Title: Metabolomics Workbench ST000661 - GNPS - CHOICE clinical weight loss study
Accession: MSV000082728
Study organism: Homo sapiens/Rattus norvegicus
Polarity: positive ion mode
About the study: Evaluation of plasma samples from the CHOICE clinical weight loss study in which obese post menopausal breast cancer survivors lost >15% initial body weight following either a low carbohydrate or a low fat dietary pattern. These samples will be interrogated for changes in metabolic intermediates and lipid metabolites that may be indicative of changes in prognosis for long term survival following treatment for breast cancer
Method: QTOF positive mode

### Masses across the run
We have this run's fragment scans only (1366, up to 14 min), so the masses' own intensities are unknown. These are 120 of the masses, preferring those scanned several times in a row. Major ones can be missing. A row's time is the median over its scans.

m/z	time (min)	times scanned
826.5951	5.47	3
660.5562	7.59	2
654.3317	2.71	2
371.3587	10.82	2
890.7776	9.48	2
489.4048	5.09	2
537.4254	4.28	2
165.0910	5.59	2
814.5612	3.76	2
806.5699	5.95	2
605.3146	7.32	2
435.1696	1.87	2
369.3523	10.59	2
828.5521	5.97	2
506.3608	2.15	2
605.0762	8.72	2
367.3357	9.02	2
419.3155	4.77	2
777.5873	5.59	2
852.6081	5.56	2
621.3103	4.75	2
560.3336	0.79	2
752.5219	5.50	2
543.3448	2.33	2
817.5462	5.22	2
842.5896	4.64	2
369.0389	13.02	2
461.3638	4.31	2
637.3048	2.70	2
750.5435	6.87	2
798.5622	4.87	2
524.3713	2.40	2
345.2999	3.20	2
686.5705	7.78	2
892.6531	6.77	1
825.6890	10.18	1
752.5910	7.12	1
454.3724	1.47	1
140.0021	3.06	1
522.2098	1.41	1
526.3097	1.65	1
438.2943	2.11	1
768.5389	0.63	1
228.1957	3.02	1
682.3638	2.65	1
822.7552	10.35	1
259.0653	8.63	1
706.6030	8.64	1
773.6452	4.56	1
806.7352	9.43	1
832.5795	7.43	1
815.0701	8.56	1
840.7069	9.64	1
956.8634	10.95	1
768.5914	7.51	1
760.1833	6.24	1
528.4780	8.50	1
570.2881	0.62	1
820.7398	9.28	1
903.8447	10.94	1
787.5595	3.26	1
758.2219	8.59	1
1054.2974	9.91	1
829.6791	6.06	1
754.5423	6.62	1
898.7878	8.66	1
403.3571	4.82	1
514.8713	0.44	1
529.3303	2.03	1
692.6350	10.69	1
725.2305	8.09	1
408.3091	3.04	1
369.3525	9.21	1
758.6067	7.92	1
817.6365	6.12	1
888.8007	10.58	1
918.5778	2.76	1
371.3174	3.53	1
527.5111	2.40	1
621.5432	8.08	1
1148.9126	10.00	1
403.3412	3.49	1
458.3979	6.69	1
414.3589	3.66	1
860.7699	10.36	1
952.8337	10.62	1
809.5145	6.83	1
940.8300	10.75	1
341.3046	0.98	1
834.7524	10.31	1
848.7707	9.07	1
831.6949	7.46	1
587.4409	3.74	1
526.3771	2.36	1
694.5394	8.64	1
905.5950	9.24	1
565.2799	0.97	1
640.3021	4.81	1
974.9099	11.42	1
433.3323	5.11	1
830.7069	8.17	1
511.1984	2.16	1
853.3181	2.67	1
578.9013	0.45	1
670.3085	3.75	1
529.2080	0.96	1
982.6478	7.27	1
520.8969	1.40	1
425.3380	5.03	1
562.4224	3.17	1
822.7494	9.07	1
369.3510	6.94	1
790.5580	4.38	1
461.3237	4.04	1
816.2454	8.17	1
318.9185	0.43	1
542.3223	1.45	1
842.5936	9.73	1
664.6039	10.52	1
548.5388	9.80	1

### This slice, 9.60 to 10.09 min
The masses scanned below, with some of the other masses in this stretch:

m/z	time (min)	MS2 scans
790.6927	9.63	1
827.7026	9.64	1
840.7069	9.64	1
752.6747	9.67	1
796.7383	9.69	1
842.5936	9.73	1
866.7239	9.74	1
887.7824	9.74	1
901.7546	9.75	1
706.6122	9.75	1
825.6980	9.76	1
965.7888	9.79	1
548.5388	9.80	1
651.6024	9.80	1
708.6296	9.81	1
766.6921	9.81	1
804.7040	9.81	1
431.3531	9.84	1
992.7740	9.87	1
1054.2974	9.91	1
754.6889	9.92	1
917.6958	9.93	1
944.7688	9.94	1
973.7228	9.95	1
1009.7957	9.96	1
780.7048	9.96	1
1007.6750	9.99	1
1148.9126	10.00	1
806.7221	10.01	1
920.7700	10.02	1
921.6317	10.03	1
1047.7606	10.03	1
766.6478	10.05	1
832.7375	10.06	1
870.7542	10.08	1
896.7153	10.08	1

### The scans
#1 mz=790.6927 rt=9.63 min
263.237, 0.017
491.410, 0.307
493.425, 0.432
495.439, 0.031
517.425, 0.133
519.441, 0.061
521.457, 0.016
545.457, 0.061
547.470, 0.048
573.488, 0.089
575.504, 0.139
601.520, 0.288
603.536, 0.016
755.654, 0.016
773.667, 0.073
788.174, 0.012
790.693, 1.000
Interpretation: Lipid: TG 46:3 (C49H88O6, [M+NH4]+).
Peaks: 263.237 C18H31O+; 491.410 C31H55O4+; 493.425 C31H57O4+; 495.439 C31H59O4+; 517.425 C33H57O4+; 519.441 C33H59O4+; 545.457 C35H61O4+; 573.488 C37H65O4+; 575.504 C37H67O4+; 601.520 C39H69O4+; 773.667 C49H89O6+ loss of NH3; 790.693 C49H92NO6+ precursor

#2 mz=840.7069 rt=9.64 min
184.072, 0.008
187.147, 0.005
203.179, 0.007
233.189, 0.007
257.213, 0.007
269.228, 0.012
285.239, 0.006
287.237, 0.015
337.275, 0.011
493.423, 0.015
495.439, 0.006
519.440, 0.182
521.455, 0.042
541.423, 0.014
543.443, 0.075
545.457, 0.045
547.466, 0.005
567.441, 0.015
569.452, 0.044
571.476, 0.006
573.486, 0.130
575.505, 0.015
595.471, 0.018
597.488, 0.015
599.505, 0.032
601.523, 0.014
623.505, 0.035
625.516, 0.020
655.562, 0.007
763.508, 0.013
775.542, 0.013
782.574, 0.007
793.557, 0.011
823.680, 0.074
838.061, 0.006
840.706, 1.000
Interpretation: triacylglycerol; TG 50:6; C53H90O6; [M+NH4]+.
Peaks: 203.179 C15H23+; 257.213 C15H29O3+; 269.228 C20H29+; 287.237 C20H31O+; 337.275 C21H37O3+; 493.423 C31H57O4+; 519.440 C33H59O4+; 521.455 C33H61O4+; 541.423 C35H57O4+; 543.443 C35H59O4+; 545.457 C35H61O4+; 567.441 C37H59O4+; 573.486 C37H65O4+; 575.505 C37H67O4+; 595.471 C39H63O4+; 597.488 C39H65O4+; 599.505 C39H67O4+; 601.523 C39H69O4+; 623.505 C41H67O4+; 823.680 C53H91O6+ loss of NH3; 840.706 C53H94NO6+ precursor

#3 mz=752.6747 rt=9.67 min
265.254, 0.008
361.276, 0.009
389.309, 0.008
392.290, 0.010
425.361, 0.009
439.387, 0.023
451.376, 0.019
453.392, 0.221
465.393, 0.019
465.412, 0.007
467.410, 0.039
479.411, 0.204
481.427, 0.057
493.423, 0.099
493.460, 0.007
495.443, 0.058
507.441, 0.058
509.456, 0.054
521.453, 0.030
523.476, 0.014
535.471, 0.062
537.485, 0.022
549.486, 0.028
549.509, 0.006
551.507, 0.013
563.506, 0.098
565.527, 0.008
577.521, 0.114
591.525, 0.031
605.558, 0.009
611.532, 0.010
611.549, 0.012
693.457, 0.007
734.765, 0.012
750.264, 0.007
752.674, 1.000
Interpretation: Level 3: TG 43:1 | C46H86O6 | [M+NH4]+.
Peaks: 361.276 C23H37O3+; 453.392 C28H53O4+; 465.393 C29H53O4+; 467.410 C29H55O4+; 479.411 C30H55O4+; 481.427 C30H57O4+; 495.443 C31H59O4+; 507.441 C32H59O4+; 509.456 C32H61O4+; 523.476 C33H63O4+; 535.471 C34H63O4+; 549.486 C35H65O4+; 551.507 C35H67O4+; 563.506 C36H67O4+; 577.521 C37H69O4+; 591.525 C37H69NO4+•; 752.674 C46H90NO6+ precursor

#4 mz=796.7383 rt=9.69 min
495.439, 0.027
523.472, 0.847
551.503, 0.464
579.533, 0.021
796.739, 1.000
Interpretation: Level 3: TG 46:0 | C49H94O6 | [M+NH4]+. Sum composition; the individual chains are not resolved.
Peaks: 523.472 C33H63O4+; 551.503 C35H67O4+; 796.739 C49H98NO6+ precursor

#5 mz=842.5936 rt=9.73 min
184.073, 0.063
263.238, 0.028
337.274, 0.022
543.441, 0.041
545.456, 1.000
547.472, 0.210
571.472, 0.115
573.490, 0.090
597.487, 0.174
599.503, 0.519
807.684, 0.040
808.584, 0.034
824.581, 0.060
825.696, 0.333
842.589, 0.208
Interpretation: Tentative composition C46H85NO10P+. This scan alone may not settle the call.
Peaks: 184.073 C5H15NO4P+; 543.441 C35H59O4+; 545.456 C35H61O4+; 547.472 C35H63O4+; 571.472 C37H63O4+; 573.490 C37H65O4+; 599.503 C39H67O4+; 824.581 C46H83NO9P+ loss of H2O; 842.589 C46H85NO10P+ precursor

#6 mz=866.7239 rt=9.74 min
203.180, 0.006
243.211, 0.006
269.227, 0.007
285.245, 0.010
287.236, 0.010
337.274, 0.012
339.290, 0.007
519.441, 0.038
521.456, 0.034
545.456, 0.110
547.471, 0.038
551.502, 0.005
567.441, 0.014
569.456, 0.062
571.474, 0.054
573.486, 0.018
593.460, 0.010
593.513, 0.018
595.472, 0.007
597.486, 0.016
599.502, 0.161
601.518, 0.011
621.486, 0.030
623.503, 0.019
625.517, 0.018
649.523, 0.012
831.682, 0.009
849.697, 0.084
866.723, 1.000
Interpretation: Level 3: TG 52:7 | C55H92O6 | [M+NH4]+.
Peaks: 269.227 C20H29+; 287.236 C20H31O+; 337.274 C21H37O3+; 339.290 C21H39O3+; 519.441 C33H59O4+; 521.456 C33H61O4+; 545.456 C35H61O4+; 547.471 C35H63O4+; 567.441 C37H59O4+; 569.456 C37H61O4+; 571.474 C37H63O4+; 573.486 C37H65O4+; 593.460 C39H61O4+; 593.513 C37H69O5+; 595.472 C39H63O4+; 597.486 C39H65O4+; 599.502 C39H67O4+; 601.518 C39H69O4+; 621.486 C41H65O4+; 623.503 C41H67O4+; 625.517 C41H69O4+; 649.523 C43H69O4+; 849.697 C55H93O6+ loss of NH3; 866.723 C55H96NO6+ precursor

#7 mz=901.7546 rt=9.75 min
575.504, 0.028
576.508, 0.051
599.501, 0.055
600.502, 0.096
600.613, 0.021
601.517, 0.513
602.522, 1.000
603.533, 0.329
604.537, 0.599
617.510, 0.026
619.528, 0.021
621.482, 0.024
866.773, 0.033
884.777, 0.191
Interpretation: Tentative composition C55H101N2O7+. This ion alone may not settle the call.
Peaks: 599.501 C34H67N2O6+; 600.502 C38H66NO4+; 601.517 C34H69N2O6+

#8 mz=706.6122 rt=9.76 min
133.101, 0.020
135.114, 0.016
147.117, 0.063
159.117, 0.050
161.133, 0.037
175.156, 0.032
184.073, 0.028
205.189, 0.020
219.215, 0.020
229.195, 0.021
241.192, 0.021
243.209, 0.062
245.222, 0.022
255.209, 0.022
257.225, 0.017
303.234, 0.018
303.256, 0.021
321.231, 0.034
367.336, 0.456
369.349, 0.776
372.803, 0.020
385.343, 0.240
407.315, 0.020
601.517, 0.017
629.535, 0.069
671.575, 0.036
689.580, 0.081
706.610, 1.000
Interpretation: By mass alone: 159.117 C12H15+, 147.117 C11H15+.

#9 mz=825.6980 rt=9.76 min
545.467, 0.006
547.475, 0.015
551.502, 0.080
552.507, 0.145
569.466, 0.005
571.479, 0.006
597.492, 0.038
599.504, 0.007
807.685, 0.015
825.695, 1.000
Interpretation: Tentative composition C53H93O6+. This scan alone may not settle the call.
Peaks: 547.475 C35H63O4+; 551.502 C35H67O4+; 597.492 C39H65O4+; 599.504 C39H67O4+; 807.685 C53H91O5+ loss of H2O; 825.695 C53H93O6+ precursor

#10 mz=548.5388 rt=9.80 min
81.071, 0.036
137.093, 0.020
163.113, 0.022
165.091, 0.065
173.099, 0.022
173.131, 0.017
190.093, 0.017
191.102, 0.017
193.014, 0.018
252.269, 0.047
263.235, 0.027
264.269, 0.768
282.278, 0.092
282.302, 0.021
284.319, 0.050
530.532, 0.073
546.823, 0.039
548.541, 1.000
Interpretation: The fragments point to ceramide: Cer 18:1;O2/18:0, C36H71NO3, [M+H-H2O]+. Double-bond positions are not determined.
Peaks: 81.071 C6H9+; 165.091 C10H13O2+; 252.269 C17H34N+; 264.269 C18H34N+; 530.532 C36H68NO+ loss of H2O; 548.541 C36H70NO2+ precursor

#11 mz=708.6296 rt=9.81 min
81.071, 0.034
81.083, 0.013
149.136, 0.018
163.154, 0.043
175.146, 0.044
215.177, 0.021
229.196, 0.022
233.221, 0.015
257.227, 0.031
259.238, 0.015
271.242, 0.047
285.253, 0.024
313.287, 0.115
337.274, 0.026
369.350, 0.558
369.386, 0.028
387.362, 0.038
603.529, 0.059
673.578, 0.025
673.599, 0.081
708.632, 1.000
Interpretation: Tentative composition C47H82NO3+.

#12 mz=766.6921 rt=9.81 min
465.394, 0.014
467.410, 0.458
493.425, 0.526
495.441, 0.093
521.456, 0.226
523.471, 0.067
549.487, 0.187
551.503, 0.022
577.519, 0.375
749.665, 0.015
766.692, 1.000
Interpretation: triacylglycerol; TG 44:1; C47H88O6; [M+NH4]+.
Peaks: 467.410 C29H55O4+; 493.425 C31H57O4+; 495.441 C31H59O4+; 521.456 C33H61O4+; 523.471 C33H63O4+; 549.487 C35H65O4+; 551.503 C35H67O4+; 577.519 C37H69O4+; 766.692 C47H92NO6+ precursor

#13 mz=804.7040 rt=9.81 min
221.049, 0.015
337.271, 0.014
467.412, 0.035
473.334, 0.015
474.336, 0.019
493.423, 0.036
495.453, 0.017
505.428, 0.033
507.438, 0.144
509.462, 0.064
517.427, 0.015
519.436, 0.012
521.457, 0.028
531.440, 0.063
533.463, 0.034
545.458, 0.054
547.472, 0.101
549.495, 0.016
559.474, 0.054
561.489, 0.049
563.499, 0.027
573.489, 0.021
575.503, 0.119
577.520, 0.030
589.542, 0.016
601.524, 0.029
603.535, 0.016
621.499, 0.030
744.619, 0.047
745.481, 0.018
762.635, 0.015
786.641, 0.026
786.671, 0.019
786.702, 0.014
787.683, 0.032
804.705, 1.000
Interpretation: The ion is C50H94NO6+. Likely class: Glycerolipids. This scan alone may not settle the call.
Peaks: 467.412 C29H55O4+; 505.428 C32H57O4+; 517.427 C33H57O4+; 521.457 C33H61O4+; 531.440 C34H59O4+; 545.458 C35H61O4+; 547.472 C35H63O4+; 559.474 C36H63O4+; 561.489 C36H65O4+; 573.489 C37H65O4+; 575.503 C37H67O4+; 577.520 C37H69O4+; 589.542 C35H73O6+; 601.524 C39H69O4+; 603.535 C39H71O4+; 621.499 C37H67NO6+•; 786.671 C50H90O6+•; 786.702 C50H92NO5+ loss of H2O; 787.683 C50H91O6+ loss of NH3; 804.705 C50H94NO6+ precursor

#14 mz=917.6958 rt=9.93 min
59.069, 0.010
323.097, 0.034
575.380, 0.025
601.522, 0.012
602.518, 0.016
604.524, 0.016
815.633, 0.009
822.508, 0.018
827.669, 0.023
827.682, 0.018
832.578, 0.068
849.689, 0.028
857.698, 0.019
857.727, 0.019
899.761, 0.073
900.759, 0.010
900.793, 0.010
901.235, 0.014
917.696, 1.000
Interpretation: Tentative composition C57H98KO6+. This ion alone may not settle the call.

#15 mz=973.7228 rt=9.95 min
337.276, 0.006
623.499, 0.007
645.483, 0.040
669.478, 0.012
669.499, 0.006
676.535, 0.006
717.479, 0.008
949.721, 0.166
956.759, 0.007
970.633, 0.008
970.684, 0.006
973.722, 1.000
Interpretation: Tentative composition C63H98NaO6+. This ion alone may not settle the call.

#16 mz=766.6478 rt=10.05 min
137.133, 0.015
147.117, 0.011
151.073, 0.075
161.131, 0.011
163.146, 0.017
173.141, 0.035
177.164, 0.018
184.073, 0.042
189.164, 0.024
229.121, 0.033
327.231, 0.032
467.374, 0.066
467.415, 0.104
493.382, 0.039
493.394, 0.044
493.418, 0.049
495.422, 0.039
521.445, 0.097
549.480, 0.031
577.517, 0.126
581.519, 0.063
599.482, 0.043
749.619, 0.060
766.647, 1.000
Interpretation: By mass alone: 147.117 C11H15+, 137.133 C10H17+.

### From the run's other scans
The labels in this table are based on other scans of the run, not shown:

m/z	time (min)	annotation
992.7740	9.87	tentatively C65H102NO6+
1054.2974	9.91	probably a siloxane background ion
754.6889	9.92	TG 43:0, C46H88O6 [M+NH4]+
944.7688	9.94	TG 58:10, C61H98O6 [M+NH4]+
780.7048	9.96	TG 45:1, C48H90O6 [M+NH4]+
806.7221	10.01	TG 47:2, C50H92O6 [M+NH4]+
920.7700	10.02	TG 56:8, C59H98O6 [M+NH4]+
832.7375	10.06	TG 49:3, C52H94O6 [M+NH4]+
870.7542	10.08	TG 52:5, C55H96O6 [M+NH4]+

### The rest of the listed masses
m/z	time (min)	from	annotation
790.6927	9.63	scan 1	TG 46:3, C49H88O6 [M+NH4]+
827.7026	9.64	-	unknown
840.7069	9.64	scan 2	TG 50:6, C53H90O6 [M+NH4]+
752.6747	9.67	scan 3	TG 43:1, C46H86O6 [M+NH4]+
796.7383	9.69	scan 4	TG 46:0, C49H94O6 [M+NH4]+
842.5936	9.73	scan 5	tentatively C46H85NO10P+
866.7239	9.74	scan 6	TG 52:7, C55H92O6 [M+NH4]+
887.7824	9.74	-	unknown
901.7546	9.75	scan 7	tentatively C55H101N2O7+
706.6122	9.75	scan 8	unknown
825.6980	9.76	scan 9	tentatively C53H93O6+
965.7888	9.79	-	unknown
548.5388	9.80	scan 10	Cer 18:1;O2/18:0, C36H71NO3 [M+H-H2O]+
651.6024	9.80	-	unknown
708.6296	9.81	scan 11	tentatively C47H82NO3+
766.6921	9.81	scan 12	TG 44:1, C47H88O6 [M+NH4]+
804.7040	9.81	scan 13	probably C50H94NO6+
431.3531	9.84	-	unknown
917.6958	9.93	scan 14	tentatively C57H98KO6+
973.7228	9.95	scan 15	tentatively C63H98NaO6+
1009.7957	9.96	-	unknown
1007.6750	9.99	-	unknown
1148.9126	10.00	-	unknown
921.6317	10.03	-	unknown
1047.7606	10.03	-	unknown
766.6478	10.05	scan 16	unknown
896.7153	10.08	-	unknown